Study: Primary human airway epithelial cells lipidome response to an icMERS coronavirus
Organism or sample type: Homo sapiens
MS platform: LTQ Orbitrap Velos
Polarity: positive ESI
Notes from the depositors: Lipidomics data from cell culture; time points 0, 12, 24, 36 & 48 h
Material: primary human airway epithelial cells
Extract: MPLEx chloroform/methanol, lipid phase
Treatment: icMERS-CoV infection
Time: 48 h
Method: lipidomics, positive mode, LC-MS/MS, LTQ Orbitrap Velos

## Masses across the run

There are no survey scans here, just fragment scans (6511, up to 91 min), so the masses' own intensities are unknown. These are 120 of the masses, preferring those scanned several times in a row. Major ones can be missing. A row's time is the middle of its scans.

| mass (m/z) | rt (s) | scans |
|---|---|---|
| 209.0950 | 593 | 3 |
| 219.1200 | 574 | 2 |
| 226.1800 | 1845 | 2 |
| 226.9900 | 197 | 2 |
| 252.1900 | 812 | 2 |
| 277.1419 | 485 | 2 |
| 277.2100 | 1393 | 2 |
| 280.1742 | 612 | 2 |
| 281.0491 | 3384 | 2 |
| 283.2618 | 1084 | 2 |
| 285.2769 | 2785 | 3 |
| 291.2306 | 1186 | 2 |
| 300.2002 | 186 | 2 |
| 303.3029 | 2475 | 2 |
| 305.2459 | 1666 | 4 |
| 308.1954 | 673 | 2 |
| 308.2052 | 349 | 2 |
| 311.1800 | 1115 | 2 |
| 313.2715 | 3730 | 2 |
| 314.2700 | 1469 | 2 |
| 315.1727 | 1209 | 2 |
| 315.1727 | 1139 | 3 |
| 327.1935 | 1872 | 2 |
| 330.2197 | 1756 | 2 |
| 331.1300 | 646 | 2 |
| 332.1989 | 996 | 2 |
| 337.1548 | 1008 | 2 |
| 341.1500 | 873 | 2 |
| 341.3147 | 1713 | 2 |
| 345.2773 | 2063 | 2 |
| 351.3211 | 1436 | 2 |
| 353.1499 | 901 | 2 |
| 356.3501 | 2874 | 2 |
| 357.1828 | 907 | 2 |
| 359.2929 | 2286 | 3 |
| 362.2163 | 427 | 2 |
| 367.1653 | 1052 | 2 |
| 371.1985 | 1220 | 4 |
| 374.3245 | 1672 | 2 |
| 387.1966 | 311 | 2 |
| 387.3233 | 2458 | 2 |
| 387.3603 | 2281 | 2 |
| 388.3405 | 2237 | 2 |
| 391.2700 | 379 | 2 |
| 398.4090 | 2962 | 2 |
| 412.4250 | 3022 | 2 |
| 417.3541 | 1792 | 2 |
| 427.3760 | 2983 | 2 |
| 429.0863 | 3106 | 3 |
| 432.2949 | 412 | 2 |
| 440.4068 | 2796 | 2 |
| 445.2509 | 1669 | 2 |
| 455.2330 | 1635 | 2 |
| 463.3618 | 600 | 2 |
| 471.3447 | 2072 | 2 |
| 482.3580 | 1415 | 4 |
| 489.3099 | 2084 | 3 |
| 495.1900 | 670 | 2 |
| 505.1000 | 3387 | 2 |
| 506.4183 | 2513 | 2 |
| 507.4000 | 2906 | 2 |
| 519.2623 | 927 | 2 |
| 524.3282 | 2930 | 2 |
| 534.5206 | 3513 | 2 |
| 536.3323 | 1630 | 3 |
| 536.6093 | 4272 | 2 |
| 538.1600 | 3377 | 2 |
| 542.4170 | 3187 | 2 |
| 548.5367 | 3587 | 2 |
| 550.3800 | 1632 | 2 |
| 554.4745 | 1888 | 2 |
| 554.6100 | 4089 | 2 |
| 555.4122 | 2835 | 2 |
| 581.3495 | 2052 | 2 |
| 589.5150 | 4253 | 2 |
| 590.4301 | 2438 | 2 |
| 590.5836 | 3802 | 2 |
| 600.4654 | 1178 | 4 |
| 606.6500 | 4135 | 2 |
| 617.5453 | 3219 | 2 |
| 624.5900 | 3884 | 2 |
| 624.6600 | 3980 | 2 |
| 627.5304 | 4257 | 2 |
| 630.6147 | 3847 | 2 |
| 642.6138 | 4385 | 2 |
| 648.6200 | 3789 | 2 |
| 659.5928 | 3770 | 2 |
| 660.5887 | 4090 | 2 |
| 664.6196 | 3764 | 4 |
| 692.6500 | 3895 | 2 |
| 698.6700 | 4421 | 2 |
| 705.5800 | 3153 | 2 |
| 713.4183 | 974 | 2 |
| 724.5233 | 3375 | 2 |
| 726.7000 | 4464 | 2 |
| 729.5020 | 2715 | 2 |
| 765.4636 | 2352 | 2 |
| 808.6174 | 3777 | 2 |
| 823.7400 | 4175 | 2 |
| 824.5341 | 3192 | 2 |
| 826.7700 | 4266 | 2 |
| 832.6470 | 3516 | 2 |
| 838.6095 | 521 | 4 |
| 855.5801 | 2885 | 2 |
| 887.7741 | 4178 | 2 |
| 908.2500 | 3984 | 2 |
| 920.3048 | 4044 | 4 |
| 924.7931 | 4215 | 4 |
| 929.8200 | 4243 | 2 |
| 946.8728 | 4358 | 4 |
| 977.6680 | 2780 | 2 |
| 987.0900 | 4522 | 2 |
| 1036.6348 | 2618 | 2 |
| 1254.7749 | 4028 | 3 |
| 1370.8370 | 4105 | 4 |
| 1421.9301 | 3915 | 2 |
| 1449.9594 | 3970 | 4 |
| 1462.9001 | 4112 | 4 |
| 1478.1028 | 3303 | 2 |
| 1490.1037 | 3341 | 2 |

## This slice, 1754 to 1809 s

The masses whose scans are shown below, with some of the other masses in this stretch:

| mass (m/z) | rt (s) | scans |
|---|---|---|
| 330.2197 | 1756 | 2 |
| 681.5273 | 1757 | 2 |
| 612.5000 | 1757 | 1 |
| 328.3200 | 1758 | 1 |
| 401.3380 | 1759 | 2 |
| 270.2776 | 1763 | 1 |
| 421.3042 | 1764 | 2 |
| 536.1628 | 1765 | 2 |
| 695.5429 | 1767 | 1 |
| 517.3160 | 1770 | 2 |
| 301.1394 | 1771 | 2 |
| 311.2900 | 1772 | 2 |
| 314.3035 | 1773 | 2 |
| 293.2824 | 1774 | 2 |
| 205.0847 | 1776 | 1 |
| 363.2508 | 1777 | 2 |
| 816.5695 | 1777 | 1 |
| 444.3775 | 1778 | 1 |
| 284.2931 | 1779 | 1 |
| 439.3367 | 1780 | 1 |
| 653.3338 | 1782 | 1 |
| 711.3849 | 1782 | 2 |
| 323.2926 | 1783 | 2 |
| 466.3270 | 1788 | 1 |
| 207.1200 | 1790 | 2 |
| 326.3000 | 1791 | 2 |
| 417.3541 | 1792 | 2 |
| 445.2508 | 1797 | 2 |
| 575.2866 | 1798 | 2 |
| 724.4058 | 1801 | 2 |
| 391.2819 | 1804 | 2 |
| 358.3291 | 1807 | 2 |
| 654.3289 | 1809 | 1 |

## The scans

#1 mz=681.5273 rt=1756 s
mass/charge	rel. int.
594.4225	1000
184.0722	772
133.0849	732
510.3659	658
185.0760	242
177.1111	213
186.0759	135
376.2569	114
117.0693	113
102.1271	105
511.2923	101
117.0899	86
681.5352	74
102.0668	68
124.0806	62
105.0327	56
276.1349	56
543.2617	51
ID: Fragments with one fitting formula: 117.0693 C9H9+, 102.1271 C6H16N+.

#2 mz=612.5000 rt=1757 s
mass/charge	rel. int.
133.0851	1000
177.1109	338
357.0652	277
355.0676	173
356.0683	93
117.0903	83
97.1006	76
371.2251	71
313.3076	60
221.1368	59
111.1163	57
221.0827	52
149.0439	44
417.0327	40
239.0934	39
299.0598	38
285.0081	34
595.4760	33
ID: [M+NH4]+ of C32H66O9; a weak lead is CCCCCCCCCCCCCCCCOCCOCCOCCOCCOCCOCCOCCOCCO or something close to it. Confidence 0.51.
Peak formulas, by exact mass: m/z 97.1006 C7H13+; m/z 111.1163 C8H15+; m/z 117.0903 C6H13O2+; m/z 149.0439 C5H9O5+; m/z 313.3076 C20H41O2+; m/z 371.2251 C16H35O9+
Ranked candidates for C32H66O9 [M+NH4]+: CCCCCCCCCCCCCCCCOCCOCCOCCOCCOCCOCCOCCOCCO: 29%; CCCCCCCCCCCCCCCCC(O)COCCOCCOCCOCCOCCOCCOCCO: 3%; something else: 68%

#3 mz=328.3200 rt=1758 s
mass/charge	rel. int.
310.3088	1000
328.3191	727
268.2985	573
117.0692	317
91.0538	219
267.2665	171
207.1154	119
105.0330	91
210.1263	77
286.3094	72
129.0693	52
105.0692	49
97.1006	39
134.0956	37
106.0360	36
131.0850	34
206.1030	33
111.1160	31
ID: Ion C20H42NO2+, likely [M+H]+ of C20H41NO2; structure open. Confidence 0.81.
Peak formulas, by exact mass: m/z 91.0538 C7H7+; m/z 105.0692 C8H9+; m/z 267.2665 C18H35O+ (loss of C2H7NO); m/z 268.2985 C18H38N+ (loss of C2H4O2); m/z 286.3094 C18H40NO+ (loss of C2H2O); m/z 310.3088 C20H40NO+ (loss of H2O); m/z 328.3191 C20H42NO2+ (precursor)
Ranked candidates for C20H41NO2 [M+H]+: N-[(2S,3R)-3-hydroxyoctadecan-2-yl]acetamide, CCCCCCCCCCCCCCCC(O)C(C)NC(C)=O: 10%; N-(18-hydroxyoctadecyl)acetamide, CC(=O)NCCCCCCCCCCCCCCCCCCO: 7%; NAE 18:0, CCCCCCCCCCCCCCCCCC(=O)NCCO: 4%; something else: 79%

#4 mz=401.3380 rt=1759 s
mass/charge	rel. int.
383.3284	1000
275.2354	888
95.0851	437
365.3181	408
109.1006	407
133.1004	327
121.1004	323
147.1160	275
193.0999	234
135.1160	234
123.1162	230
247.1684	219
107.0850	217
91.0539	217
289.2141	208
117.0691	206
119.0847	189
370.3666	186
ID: Composition C27H45O2+; not identified further. Confidence 1.00.
Peak formulas, by exact mass: m/z 91.0539 C7H7+; m/z 95.0851 C7H11+; m/z 107.0850 C8H11+; m/z 109.1006 C8H13+; m/z 117.0691 C9H9+; m/z 119.0847 C9H11+; m/z 121.1004 C9H13+; m/z 123.1162 C9H15+; m/z 133.1004 C10H13+; m/z 135.1160 C10H15+; m/z 147.1160 C11H15+; m/z 247.1684 C16H23O2+; m/z 275.2354 C19H31O+; m/z 289.2141 C19H29O2+; m/z 365.3181 C27H41+ (loss of 2 H2O); m/z 383.3284 C27H43O+ (loss of H2O)

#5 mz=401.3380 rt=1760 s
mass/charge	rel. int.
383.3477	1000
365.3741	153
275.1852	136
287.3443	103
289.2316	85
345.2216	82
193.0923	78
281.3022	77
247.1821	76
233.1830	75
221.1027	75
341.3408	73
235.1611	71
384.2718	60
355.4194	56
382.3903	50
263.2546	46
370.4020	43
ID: Composition C27H45O2+; not identified further. This scan alone may not settle the call. Some main peaks are unassigned, so the spectrum may be mixed.

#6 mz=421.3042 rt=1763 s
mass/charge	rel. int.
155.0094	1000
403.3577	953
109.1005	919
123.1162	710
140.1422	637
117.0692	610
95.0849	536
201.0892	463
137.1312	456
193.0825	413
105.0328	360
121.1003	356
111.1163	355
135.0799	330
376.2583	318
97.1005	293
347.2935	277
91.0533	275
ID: Fragments with one fitting formula: 140.1422 C9H18N+, 137.1312 C10H17+, 135.0799 C9H11O+, 123.1162 C9H15+, 121.1003 C9H13+, 117.0692 C9H9+, 111.1163 C8H15+, 109.1005 C8H13+, 97.1005 C7H13+, 95.0849 C7H11+, 91.0533 C7H7+. Commonly read as 91.0533 (benzyl or tropylium), though other structures fit.

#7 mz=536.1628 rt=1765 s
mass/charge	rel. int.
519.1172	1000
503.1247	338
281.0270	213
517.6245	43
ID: Likely siloxane background ion. This scan alone may not settle the call. Confidence 0.93.

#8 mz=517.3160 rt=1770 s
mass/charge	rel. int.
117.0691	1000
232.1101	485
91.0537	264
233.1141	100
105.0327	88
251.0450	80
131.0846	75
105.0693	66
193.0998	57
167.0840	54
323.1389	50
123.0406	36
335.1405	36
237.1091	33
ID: Fragments with one fitting formula: 131.0846 C10H11+, 117.0691 C9H9+, 105.0693 C8H9+, 91.0537 C7H7+. Commonly read as 91.0537 (benzyl or tropylium), though other structures fit.

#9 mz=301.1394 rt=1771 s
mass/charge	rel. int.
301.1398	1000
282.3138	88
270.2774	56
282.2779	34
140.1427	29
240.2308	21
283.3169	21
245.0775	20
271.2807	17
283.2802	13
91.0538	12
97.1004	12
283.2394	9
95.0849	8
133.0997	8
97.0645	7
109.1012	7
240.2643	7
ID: Composition C16H22NaO4+; not identified further. Another ion of the same compound would help confirm this.

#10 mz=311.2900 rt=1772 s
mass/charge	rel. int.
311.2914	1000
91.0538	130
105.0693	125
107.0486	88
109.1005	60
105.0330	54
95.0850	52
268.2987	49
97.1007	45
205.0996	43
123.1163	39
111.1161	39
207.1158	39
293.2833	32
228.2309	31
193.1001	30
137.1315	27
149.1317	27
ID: Fragments with one fitting formula: 111.1161 C8H15+, 109.1005 C8H13+, 105.0693 C8H9+, 97.1007 C7H13+, 95.0850 C7H11+, 91.0538 C7H7+. Commonly read as 91.0538 (benzyl or tropylium), though other structures fit.

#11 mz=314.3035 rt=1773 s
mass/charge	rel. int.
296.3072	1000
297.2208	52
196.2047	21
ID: Tentative composition C19H40NO2+. Some main peaks are unassigned, so the spectrum may be mixed.

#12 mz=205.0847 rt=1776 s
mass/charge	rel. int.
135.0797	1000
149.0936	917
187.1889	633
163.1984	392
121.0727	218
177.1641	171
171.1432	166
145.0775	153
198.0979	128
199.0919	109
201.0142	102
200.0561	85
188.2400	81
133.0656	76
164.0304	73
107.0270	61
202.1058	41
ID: Tentative composition C12H13O3+. Some main peaks are unassigned, so the spectrum may be mixed.

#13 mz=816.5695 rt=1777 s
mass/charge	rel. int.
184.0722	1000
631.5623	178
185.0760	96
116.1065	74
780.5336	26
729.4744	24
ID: [M+H]+ of PS 38:2, C44H82NO10P. Confidence 0.93.
Peak formulas, by exact mass: m/z 116.1065 C6H14NO+; m/z 184.0722 C5H15NO4P+; m/z 631.5623 C41H75O4+

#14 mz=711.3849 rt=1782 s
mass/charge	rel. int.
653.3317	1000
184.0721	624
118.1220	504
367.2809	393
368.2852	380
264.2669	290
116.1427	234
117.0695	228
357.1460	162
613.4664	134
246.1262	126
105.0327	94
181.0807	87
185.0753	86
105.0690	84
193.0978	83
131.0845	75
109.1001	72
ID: Fragments with one fitting formula: 131.0845 C10H11+, 118.1220 C6H16NO+, 117.0695 C9H9+, 116.1427 C7H18N+, 109.1001 C8H13+, 105.0690 C8H9+.

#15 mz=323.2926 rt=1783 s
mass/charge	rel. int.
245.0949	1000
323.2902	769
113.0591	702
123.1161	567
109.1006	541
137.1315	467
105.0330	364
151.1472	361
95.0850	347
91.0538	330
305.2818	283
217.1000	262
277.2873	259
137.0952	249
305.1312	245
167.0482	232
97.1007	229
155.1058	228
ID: Tentative composition C21H39O2+. Confidence 0.88.
Peak formulas, by exact mass: m/z 91.0538 C7H7+; m/z 95.0850 C7H11+; m/z 97.1007 C7H13+; m/z 109.1006 C8H13+; m/z 113.0591 C6H9O2+; m/z 123.1161 C9H15+; m/z 137.0952 C9H13O+; m/z 137.1315 C10H17+; m/z 151.1472 C11H19+; m/z 155.1058 C9H15O2+; m/z 277.2873 C20H37+ (loss of CH2O2); m/z 305.2818 C21H37O+ (loss of H2O); m/z 323.2902 C21H39O2+ (precursor)

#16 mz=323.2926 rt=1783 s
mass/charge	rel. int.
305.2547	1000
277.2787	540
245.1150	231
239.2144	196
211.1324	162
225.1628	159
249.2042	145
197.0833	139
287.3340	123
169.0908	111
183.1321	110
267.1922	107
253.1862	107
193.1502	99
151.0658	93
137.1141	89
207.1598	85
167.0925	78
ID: Tentative composition C21H39O2+. This scan alone may not settle the call. Some main peaks are unassigned, so the spectrum may be mixed.

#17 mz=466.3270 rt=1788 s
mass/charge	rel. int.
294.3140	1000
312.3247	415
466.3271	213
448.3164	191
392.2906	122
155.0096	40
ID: Ion C23H49NO6P+, likely [M+H]+ of C23H48NO6P; structure open. Confidence 0.98. Likely class: Glycerophospholipids.
Peak formulas, by exact mass: m/z 294.3140 C20H40N+; m/z 312.3247 C20H42NO+; m/z 392.2906 C20H43NO4P+ (loss of C3H6O2); m/z 448.3164 C23H47NO5P+ (loss of H2O); m/z 466.3271 C23H49NO6P+ (precursor)

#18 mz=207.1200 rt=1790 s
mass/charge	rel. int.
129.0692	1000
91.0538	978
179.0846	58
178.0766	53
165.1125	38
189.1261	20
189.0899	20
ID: Fragments with one fitting formula: 91.0538 C7H7+. Commonly read as 91.0538 (benzyl or tropylium), though other structures fit. Candidate ion formulas, none certain: C13H19S+, score 0.22.

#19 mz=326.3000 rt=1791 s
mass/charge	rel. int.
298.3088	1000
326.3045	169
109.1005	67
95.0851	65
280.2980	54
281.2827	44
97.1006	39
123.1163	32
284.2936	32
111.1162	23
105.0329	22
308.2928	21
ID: Fragments with one fitting formula: 109.1005 C8H13+, 95.0851 C7H11+.

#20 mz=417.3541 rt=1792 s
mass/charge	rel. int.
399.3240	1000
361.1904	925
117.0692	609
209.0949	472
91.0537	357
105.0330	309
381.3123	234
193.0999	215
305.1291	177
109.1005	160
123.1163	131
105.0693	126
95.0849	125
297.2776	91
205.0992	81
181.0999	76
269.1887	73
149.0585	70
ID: Fragments with one fitting formula: 123.1163 C9H15+, 117.0692 C9H9+, 109.1005 C8H13+, 105.0693 C8H9+, 95.0849 C7H11+, 91.0537 C7H7+. Commonly read as 91.0537 (benzyl or tropylium), though other structures fit.

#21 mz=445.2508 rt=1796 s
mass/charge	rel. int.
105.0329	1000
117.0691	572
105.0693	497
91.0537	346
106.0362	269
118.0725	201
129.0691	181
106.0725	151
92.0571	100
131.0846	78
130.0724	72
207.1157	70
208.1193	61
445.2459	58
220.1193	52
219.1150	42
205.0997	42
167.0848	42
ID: Fragments with one fitting formula: 131.0846 C10H11+, 129.0691 C10H9+, 117.0691 C9H9+, 105.0693 C8H9+, 91.0537 C7H7+. Commonly read as 91.0537 (benzyl or tropylium), though other structures fit.

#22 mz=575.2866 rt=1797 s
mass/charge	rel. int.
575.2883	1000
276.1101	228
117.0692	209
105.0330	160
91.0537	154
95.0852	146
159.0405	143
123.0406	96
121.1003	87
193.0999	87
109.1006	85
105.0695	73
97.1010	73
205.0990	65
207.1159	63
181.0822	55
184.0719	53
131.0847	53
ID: Fragments with one fitting formula: 131.0847 C10H11+, 121.1003 C9H13+, 117.0692 C9H9+, 109.1006 C8H13+, 105.0695 C8H9+, 97.1010 C7H13+, 95.0852 C7H11+, 91.0537 C7H7+. Commonly read as 91.0537 (benzyl or tropylium), though other structures fit.

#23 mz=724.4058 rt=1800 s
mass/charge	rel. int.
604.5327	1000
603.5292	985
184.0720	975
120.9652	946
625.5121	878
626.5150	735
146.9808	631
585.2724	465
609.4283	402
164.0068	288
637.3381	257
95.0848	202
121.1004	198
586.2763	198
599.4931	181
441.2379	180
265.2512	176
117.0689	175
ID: Fragments with one fitting formula: 121.1004 C9H13+, 117.0689 C9H9+, 95.0848 C7H11+.

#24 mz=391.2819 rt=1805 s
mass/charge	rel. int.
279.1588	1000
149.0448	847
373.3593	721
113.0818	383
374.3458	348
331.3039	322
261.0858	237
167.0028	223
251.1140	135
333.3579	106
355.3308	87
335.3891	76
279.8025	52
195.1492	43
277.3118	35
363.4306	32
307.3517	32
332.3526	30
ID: Tentative composition C24H39O4+. Some main peaks are unassigned, so the spectrum may be mixed.

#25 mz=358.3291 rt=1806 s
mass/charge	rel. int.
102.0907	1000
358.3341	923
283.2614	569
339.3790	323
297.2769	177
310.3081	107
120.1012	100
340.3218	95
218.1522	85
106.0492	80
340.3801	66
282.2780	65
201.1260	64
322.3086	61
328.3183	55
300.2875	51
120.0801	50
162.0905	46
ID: Fragments with one fitting formula: 120.1012 C5H14NO2+, 120.0801 C8H10N+, 106.0492 C3H8NO3+.

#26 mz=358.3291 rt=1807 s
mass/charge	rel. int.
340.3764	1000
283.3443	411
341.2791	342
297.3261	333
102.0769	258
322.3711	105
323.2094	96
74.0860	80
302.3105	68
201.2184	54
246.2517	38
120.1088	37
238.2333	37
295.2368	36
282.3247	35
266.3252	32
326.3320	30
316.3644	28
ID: Composition C21H44NO3+; not identified further. This scan alone may not settle the call. Some main peaks are unassigned, so the spectrum may be mixed.

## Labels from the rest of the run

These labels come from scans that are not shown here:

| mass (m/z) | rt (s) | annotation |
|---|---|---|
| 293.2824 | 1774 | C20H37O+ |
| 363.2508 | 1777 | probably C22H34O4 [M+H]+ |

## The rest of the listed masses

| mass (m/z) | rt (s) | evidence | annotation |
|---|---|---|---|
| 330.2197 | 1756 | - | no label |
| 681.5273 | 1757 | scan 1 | no label |
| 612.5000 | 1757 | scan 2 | tentatively CCCCCCCCCCCCCCCCOCCOCCOCCOCCOCCOCCOCCOCCO or an isomer, C32H66O9 [M+NH4]+, usually a lab contaminant |
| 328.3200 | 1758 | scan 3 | probably C20H41NO2 [M+H]+ |
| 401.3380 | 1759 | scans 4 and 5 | C27H45O2+ |
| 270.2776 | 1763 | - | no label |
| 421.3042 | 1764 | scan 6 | no label |
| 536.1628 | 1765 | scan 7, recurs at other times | probably a siloxane background ion (perhaps background, or a peak's tail) |
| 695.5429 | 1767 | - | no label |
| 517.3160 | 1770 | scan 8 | no label |
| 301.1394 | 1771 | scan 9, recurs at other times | probably C16H22NaO4+ (perhaps background, or a peak's tail) |
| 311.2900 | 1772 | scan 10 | no label |
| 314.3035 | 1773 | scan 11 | tentatively C19H40NO2+ (the spectrum may be mixed) |
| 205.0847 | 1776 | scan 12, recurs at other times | tentatively C12H13O3+ (the spectrum may be mixed) (perhaps background, or a peak's tail) |
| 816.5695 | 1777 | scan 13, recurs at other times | PS 38:2, C44H82NO10P [M+H]+ (perhaps background, or a peak's tail) |
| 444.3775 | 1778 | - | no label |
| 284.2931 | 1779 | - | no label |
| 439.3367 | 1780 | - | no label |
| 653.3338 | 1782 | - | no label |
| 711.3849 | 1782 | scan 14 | no label |
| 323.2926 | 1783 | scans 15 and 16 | tentatively C21H39O2+ |
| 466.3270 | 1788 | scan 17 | probably C23H48NO6P [M+H]+ |
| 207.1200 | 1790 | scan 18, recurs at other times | no label (perhaps background, or a peak's tail) |
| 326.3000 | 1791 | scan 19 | no label |
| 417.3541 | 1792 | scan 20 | no label |
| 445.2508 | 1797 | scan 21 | no label |
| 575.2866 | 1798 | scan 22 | no label |
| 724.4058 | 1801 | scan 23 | no label |
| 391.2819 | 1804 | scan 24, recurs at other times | tentatively C24H39O4+ (the spectrum may be mixed) (perhaps background, or a peak's tail) |
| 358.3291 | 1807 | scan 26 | probably C21H44NO3+ (the spectrum may be mixed) |
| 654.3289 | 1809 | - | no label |